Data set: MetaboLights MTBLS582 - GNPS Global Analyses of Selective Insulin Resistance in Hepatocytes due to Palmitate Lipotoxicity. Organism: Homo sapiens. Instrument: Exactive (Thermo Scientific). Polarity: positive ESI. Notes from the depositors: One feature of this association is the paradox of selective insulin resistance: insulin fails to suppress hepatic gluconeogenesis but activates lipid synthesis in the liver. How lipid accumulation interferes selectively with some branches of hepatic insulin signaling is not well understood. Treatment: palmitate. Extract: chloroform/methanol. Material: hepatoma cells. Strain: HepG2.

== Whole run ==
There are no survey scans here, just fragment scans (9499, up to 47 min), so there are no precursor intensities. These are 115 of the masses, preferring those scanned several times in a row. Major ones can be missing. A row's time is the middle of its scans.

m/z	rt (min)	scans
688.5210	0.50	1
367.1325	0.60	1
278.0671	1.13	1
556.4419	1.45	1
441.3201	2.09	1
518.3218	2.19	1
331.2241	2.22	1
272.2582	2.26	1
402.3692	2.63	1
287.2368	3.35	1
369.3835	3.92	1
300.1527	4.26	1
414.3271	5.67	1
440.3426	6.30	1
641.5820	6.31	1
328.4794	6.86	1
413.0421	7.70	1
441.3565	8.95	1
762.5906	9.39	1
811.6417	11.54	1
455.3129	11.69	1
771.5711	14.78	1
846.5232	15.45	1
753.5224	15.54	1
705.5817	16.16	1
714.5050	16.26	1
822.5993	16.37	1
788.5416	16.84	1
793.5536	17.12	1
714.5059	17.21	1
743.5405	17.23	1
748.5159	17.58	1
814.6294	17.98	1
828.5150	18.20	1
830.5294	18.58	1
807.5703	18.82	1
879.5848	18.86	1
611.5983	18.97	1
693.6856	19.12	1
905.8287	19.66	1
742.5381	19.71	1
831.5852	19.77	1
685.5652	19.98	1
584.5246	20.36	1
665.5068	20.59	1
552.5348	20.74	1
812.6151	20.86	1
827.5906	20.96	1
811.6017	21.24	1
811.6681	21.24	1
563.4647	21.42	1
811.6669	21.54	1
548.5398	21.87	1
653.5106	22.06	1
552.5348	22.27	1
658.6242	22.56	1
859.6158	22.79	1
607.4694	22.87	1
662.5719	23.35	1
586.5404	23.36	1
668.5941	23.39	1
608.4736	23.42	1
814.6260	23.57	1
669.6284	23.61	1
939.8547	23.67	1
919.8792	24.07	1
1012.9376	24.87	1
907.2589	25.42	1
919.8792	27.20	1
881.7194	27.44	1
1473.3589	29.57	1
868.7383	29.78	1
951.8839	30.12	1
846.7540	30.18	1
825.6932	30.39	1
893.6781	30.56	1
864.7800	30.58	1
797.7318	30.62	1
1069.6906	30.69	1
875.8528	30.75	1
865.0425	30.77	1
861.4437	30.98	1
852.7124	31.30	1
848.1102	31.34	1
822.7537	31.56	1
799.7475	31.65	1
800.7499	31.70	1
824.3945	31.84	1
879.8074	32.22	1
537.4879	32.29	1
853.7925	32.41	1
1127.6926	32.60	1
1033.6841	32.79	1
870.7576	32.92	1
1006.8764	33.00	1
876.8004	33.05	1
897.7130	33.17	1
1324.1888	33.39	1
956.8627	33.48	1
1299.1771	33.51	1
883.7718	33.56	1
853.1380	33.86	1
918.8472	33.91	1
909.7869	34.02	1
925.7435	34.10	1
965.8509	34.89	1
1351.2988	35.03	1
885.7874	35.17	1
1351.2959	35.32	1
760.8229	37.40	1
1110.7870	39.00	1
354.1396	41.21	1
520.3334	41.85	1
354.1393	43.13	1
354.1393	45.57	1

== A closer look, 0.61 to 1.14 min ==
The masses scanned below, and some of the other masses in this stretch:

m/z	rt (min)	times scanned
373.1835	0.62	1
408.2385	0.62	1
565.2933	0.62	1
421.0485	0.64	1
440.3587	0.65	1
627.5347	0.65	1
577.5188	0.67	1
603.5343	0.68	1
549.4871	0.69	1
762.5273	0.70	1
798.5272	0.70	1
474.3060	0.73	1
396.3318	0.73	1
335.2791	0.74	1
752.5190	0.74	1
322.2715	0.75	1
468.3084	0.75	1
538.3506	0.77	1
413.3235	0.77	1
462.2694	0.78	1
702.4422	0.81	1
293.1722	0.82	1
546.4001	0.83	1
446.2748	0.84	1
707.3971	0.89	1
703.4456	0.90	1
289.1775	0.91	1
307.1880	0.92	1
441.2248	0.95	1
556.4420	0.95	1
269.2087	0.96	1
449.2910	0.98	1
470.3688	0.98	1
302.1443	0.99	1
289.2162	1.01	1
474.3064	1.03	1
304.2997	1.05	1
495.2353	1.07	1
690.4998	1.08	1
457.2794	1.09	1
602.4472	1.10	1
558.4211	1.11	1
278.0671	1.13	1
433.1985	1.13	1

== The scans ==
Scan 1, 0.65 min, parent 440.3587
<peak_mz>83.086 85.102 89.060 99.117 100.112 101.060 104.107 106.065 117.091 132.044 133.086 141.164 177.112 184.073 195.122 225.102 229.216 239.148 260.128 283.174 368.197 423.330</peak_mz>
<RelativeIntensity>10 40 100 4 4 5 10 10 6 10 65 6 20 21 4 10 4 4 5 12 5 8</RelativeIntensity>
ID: Peaks explained: 177.112 C8H17O4+, 133.086 C6H13O3+, 117.091 C6H13O2+, 89.060 C4H9O2+, 85.102 C6H13+, 83.086 C6H11+. C22H50NO7+; most likely C22H46O7 as [M+NH4]+. No structure assigned. Confidence 0.95. Class: Organooxygen compounds.
Possible structures for C22H46O7 [M+NH4]+ (probability):
  CCCCCCCCCCOCCOCCOCCOCCOCCOCCO (0.45)
  CC(C)CCCCCCCOCCOCCOCCOCCOCCOCCO (0.06)
  not listed (0.49)

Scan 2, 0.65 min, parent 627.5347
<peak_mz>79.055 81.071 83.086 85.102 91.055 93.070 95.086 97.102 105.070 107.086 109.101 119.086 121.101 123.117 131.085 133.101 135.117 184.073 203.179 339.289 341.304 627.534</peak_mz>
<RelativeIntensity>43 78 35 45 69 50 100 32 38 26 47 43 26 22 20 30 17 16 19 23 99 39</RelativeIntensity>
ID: Fragments: 95.086 C7H11+, 81.071 C6H9+. C41H71O4+; most likely C41H72O5 as [M+H-H2O]+. No structure assigned. Confidence 0.92. Class: Glycerolipids.

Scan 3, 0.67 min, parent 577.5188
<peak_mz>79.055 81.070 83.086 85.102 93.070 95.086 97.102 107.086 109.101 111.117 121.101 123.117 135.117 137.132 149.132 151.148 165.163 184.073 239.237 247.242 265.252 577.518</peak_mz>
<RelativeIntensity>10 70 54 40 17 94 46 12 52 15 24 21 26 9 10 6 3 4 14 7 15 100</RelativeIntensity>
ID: Composition C37H69O4+; not identified further. Confidence 1.00. Class: Glycerolipids.

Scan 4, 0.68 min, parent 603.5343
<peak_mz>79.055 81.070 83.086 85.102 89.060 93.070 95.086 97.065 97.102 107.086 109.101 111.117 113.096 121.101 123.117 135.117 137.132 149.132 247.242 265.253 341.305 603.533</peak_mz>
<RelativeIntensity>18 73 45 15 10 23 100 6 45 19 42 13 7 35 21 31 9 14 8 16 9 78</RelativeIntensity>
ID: Assigned ions: 95.086 C7H11+, 83.086 C6H11+, 81.070 C6H9+. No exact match. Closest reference: DG 34:1 ([M+H-H2O]+ 577.5190), shifted by +26.0157 (+C2H2). Ion formula C39H71O4+. Suggests C2H2 more (two carbons and a double bond). Treat the relationship as a lead only.

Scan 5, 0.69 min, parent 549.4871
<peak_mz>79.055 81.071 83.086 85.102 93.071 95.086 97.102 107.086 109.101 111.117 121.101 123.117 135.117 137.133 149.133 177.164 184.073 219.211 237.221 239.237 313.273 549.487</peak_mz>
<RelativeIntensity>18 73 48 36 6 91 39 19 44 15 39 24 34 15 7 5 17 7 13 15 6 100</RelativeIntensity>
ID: Composition C35H65O4+; not identified further. Confidence 1.00. Class: Glycerolipids.

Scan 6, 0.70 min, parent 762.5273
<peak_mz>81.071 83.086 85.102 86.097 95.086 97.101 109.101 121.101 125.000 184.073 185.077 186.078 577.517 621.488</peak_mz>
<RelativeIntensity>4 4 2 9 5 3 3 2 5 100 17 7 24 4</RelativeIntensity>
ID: Fragment formulas: 184.073 C5H15NO4P+, 86.097 C5H12N+. [M+H]+ of PS 34:1, C40H76NO10P. Confidence 0.97.

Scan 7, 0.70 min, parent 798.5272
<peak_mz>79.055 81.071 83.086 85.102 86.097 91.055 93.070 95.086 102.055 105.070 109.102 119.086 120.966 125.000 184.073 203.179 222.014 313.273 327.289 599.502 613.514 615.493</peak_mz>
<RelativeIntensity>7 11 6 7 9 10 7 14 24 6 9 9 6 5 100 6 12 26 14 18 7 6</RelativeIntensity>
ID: [M+H]+ of PS 37:4, C43H76NO10P. Confidence 0.93.

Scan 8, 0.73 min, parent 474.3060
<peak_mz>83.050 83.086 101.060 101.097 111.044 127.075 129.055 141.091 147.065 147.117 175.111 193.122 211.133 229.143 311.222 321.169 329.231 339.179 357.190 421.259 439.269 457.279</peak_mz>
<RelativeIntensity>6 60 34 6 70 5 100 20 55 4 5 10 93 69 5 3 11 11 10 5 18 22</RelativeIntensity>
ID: Composition C24H44NO8+; not identified further. Confidence 0.97.

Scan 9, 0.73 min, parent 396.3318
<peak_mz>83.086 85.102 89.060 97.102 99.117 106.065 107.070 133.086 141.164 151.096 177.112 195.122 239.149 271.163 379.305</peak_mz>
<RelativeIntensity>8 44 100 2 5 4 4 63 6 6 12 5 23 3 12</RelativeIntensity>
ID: Peaks explained: 177.112 C8H17O4+, 133.086 C6H13O3+, 89.060 C4H9O2+, 85.102 C6H13+. C20H46NO6+; most likely C20H42O6 as [M+NH4]+. No structure assigned. Confidence 0.97. Class: Organooxygen compounds.
Possible structures for C20H42O6 [M+NH4]+ (probability):
  2-[2-[2-[2-(2-decoxyethoxy)ethoxy]ethoxy]ethoxy]ethanol, CCCCCCCCCCOCCOCCOCCOCCOCCO (0.52)
  CCCCC(C)CCCCOCCOCCOCCOCCOCCO (0.06)
  CCCCCCC(C)CCOCCOCCOCCOCCOCCO (0.05)
  CC(C)CCCCCCCOCCOCCOCCOCCOCCO (0.04)
  CCCCCC(C)CCCOCCOCCOCCOCCOCCO (0.04)
  not listed (0.29)

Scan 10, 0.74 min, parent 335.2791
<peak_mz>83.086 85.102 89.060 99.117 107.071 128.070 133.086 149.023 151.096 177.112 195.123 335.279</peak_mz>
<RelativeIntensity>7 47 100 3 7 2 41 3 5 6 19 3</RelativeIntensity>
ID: C18H39O5+; most likely C18H38O5 as [M+H]+. No structure assigned. Confidence 0.99. Class: Organooxygen compounds.

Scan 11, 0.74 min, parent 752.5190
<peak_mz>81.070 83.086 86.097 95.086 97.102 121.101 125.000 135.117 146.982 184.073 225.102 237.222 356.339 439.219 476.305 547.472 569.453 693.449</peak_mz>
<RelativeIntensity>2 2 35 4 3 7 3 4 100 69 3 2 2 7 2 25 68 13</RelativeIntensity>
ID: C40H76NNaO8P+; most likely C40H76NO8P as [M+Na]+. No structure assigned. Confidence 0.87. Class: Glycerophospholipids.

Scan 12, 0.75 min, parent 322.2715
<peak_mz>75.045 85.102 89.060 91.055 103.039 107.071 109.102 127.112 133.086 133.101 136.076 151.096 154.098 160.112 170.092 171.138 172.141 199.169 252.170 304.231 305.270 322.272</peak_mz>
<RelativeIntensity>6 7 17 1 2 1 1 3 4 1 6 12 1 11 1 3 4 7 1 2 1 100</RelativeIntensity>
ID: Likely Palmitoylethanolamide, CCCCCCCCCCCCCCCC(=O)NCCO or a close isomer (C18H37NO2, [M+Na]+). Another ion of the same compound would help confirm this. Confidence 0.70.

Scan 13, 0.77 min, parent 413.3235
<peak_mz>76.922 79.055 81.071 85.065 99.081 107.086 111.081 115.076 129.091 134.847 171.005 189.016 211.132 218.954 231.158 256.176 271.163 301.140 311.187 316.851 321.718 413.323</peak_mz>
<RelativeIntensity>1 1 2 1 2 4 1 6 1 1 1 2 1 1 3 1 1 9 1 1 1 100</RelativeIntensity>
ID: Fragments with one fitting formula: 115.076 C6H11O2+, 111.081 C7H11O+, 107.086 C8H11+, 99.081 C6H11O+, 81.071 C6H9+.

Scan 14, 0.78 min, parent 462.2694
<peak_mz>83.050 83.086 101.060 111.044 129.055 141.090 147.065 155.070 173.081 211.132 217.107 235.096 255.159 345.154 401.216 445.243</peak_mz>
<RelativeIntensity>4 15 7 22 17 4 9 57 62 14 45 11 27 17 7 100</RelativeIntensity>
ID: C22H40NO9+; most likely C22H36O9 as [M+NH4]+. No structure assigned. Confidence 0.81.

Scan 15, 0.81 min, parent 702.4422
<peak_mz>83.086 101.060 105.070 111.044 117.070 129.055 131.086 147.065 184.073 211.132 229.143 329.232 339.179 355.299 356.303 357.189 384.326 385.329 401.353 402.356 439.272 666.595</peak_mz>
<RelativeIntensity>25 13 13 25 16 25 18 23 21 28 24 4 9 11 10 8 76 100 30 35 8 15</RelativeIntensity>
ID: Fragments with one fitting formula: 131.086 C10H11+, 117.070 C9H9+, 111.044 C6H7O2+, 105.070 C8H9+, 83.086 C6H11+.

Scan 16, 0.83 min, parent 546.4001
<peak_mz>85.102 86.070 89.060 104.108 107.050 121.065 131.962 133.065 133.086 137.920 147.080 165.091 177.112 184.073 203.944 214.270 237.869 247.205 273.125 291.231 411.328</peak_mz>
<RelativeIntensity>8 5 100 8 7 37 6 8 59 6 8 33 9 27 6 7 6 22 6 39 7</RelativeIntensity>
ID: Assigned ions: 165.091 C10H13O2+, 133.065 C9H9O+, 121.065 C8H9O+. [M+NH4]+ of C29H52O8; a weak lead is CCCCCCCCCc1ccc(OCCOCCOCCOCCOCCOCCOCCO)cc1 or something close to it. Confidence 0.52. Class: Phenol ethers.
Possible structures for C29H52O8 [M+NH4]+ (probability):
  CCCCCCCCCc1ccc(OCCOCCOCCOCCOCCOCCOCCO)cc1 (0.29)
  CCCCCCC(C)(C)c1ccc(OCCOCCOCCOCCOCCOCCOCCO)cc1 (0.06)
  CCC(C)CCC(CC)c1ccc(OCCOCCOCCOCCOCCOCCOCCO)cc1 (0.05)
  CC(C)CCCCCCc1ccc(OCCOCCOCCOCCOCCOCCOCCO)cc1 (0.03)
  not listed (0.57)

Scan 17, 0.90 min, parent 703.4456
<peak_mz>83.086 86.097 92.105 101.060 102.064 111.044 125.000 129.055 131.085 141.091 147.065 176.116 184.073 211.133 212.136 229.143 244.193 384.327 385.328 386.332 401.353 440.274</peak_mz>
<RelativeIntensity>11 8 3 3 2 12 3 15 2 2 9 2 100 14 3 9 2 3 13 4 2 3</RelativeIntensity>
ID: Fragments with one fitting formula: 129.055 C6H9O3+, 111.044 C6H7O2+, 86.097 C5H12N+, 83.086 C6H11+.

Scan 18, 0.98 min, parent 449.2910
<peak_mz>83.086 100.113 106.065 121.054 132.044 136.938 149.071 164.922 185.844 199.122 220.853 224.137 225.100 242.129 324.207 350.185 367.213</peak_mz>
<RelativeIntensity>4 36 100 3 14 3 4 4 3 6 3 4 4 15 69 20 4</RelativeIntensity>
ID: [M+H]+ of C27H36N4O2, probably O=C(Nc1ccc(Cc2ccc(NC(=O)NC3CCCCC3)cc2)cc1)NC1CCCCC1. Confidence 0.74. Class: Benzene and substituted derivatives.
Possible structures for C27H36N4O2 [M+H]+ (probability):
  O=C(Nc1ccc(Cc2ccc(NC(=O)NC3CCCCC3)cc2)cc1)NC1CCCCC1 (0.74)
  not listed (0.26)

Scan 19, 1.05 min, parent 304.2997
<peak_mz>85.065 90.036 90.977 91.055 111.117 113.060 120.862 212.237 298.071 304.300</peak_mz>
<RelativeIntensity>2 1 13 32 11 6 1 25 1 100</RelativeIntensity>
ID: Fragments with one fitting formula: 111.117 C8H15+, 91.055 C7H7+, 85.065 C5H9O+. Often a marker: 91.055 (benzyl or tropylium); isomers are possible.

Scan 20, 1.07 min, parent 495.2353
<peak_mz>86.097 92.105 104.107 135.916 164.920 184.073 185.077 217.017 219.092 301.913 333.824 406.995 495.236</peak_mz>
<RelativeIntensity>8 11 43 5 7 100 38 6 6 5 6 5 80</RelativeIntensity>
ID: Fragments with one fitting formula: 104.107 C5H14NO+, 86.097 C5H12N+. Often a marker: 104.107 (choline); isomers are possible.

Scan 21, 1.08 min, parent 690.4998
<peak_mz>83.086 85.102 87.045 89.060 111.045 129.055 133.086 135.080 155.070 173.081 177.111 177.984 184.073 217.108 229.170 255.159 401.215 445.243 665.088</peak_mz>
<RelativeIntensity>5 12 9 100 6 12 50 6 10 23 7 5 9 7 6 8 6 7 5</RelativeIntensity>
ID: Fragments with one fitting formula: 133.086 C6H13O3+, 111.045 C6H7O2+, 89.060 C4H9O2+, 87.045 C4H7O2+, 85.102 C6H13+. Often a marker: 133.086 (polyethylene glycol unit), 89.060 (polyethylene glycol unit); isomers are possible.

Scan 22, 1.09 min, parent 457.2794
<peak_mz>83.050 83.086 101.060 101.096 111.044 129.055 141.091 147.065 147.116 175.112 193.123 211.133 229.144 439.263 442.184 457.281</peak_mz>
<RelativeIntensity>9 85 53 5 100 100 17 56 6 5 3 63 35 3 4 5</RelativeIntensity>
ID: Tentative composition C24H41O8+. Confidence 0.82.

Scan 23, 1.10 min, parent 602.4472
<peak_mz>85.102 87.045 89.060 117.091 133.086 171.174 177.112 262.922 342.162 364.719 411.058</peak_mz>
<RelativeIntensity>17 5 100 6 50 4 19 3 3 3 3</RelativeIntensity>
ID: Tentatively CCCCCCCCCOCCOCCOCCOCCOCCOCCOCCOCCOCCOCCO (C29H60O11, [M+NH4]+). Confidence 0.58. Class: Organooxygen compounds.
Possible structures for C29H60O11 [M+NH4]+ (probability):
  CCCCCCCCCOCCOCCOCCOCCOCCOCCOCCOCCOCCOCCO (0.58)
  not listed (0.42)

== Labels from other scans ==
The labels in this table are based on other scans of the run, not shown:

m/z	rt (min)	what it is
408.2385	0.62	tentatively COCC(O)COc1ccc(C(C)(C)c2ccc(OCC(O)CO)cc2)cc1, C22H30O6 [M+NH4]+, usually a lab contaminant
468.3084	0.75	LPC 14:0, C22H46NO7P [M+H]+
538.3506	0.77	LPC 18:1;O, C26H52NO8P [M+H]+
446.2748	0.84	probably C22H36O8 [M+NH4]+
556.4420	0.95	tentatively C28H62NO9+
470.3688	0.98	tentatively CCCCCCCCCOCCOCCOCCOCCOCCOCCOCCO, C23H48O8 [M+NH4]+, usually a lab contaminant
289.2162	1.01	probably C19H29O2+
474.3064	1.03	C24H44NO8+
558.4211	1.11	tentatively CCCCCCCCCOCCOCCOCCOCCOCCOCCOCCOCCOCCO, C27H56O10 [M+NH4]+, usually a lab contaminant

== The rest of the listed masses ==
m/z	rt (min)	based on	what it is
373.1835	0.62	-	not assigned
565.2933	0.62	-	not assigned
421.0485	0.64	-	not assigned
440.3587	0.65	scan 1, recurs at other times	probably C22H46O7 [M+NH4]+ (perhaps background, or a peak's tail)
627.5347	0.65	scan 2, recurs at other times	probably C41H72O5 [M+H-H2O]+ (perhaps background, or a peak's tail)
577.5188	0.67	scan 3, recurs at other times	C37H69O4+ (perhaps background, or a peak's tail)
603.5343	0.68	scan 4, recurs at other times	C39H71O4+ (perhaps background, or a peak's tail)
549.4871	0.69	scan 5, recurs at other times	C35H65O4+ (perhaps background, or a peak's tail)
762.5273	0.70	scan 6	PS 34:1, C40H76NO10P [M+H]+
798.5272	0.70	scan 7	PS 37:4, C43H76NO10P [M+H]+
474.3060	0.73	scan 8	C24H44NO8+
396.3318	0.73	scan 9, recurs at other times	probably C20H42O6 [M+NH4]+ (perhaps background, or a peak's tail)
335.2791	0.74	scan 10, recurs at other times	probably C18H38O5 [M+H]+ (perhaps background, or a peak's tail)
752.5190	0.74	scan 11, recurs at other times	probably C40H76NO8P [M+Na]+ (perhaps background, or a peak's tail)
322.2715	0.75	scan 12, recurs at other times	likely Palmitoylethanolamide or an isomer, C18H37NO2 [M+Na]+ (perhaps background, or a peak's tail)
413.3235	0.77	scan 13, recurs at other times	not assigned (perhaps background, or a peak's tail)
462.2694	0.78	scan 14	probably C22H36O9 [M+NH4]+
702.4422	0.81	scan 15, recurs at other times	not assigned (perhaps background, or a peak's tail)
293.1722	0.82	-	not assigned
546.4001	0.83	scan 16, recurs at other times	tentatively CCCCCCCCCc1ccc(OCCOCCOCCOCCOCCOCCOCCO)cc1 or an isomer, C29H52O8 [M+NH4]+, usually a lab contaminant (perhaps background, or a peak's tail)
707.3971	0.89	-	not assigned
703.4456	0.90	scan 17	not assigned
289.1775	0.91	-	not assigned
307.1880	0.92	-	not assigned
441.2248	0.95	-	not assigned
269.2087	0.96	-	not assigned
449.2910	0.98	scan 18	likely O=C(Nc1ccc(Cc2ccc(NC(=O)NC3CCCCC3)cc2)cc1)NC1CCCCC1, C27H36N4O2 [M+H]+, usually a lab contaminant
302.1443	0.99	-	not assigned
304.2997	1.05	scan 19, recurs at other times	not assigned (perhaps background, or a peak's tail)
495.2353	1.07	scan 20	not assigned
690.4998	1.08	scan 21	not assigned
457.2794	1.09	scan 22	tentatively C24H41O8+
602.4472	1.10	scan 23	tentatively CCCCCCCCCOCCOCCOCCOCCOCCOCCOCCOCCOCCOCCO, C29H60O11 [M+NH4]+, usually a lab contaminant
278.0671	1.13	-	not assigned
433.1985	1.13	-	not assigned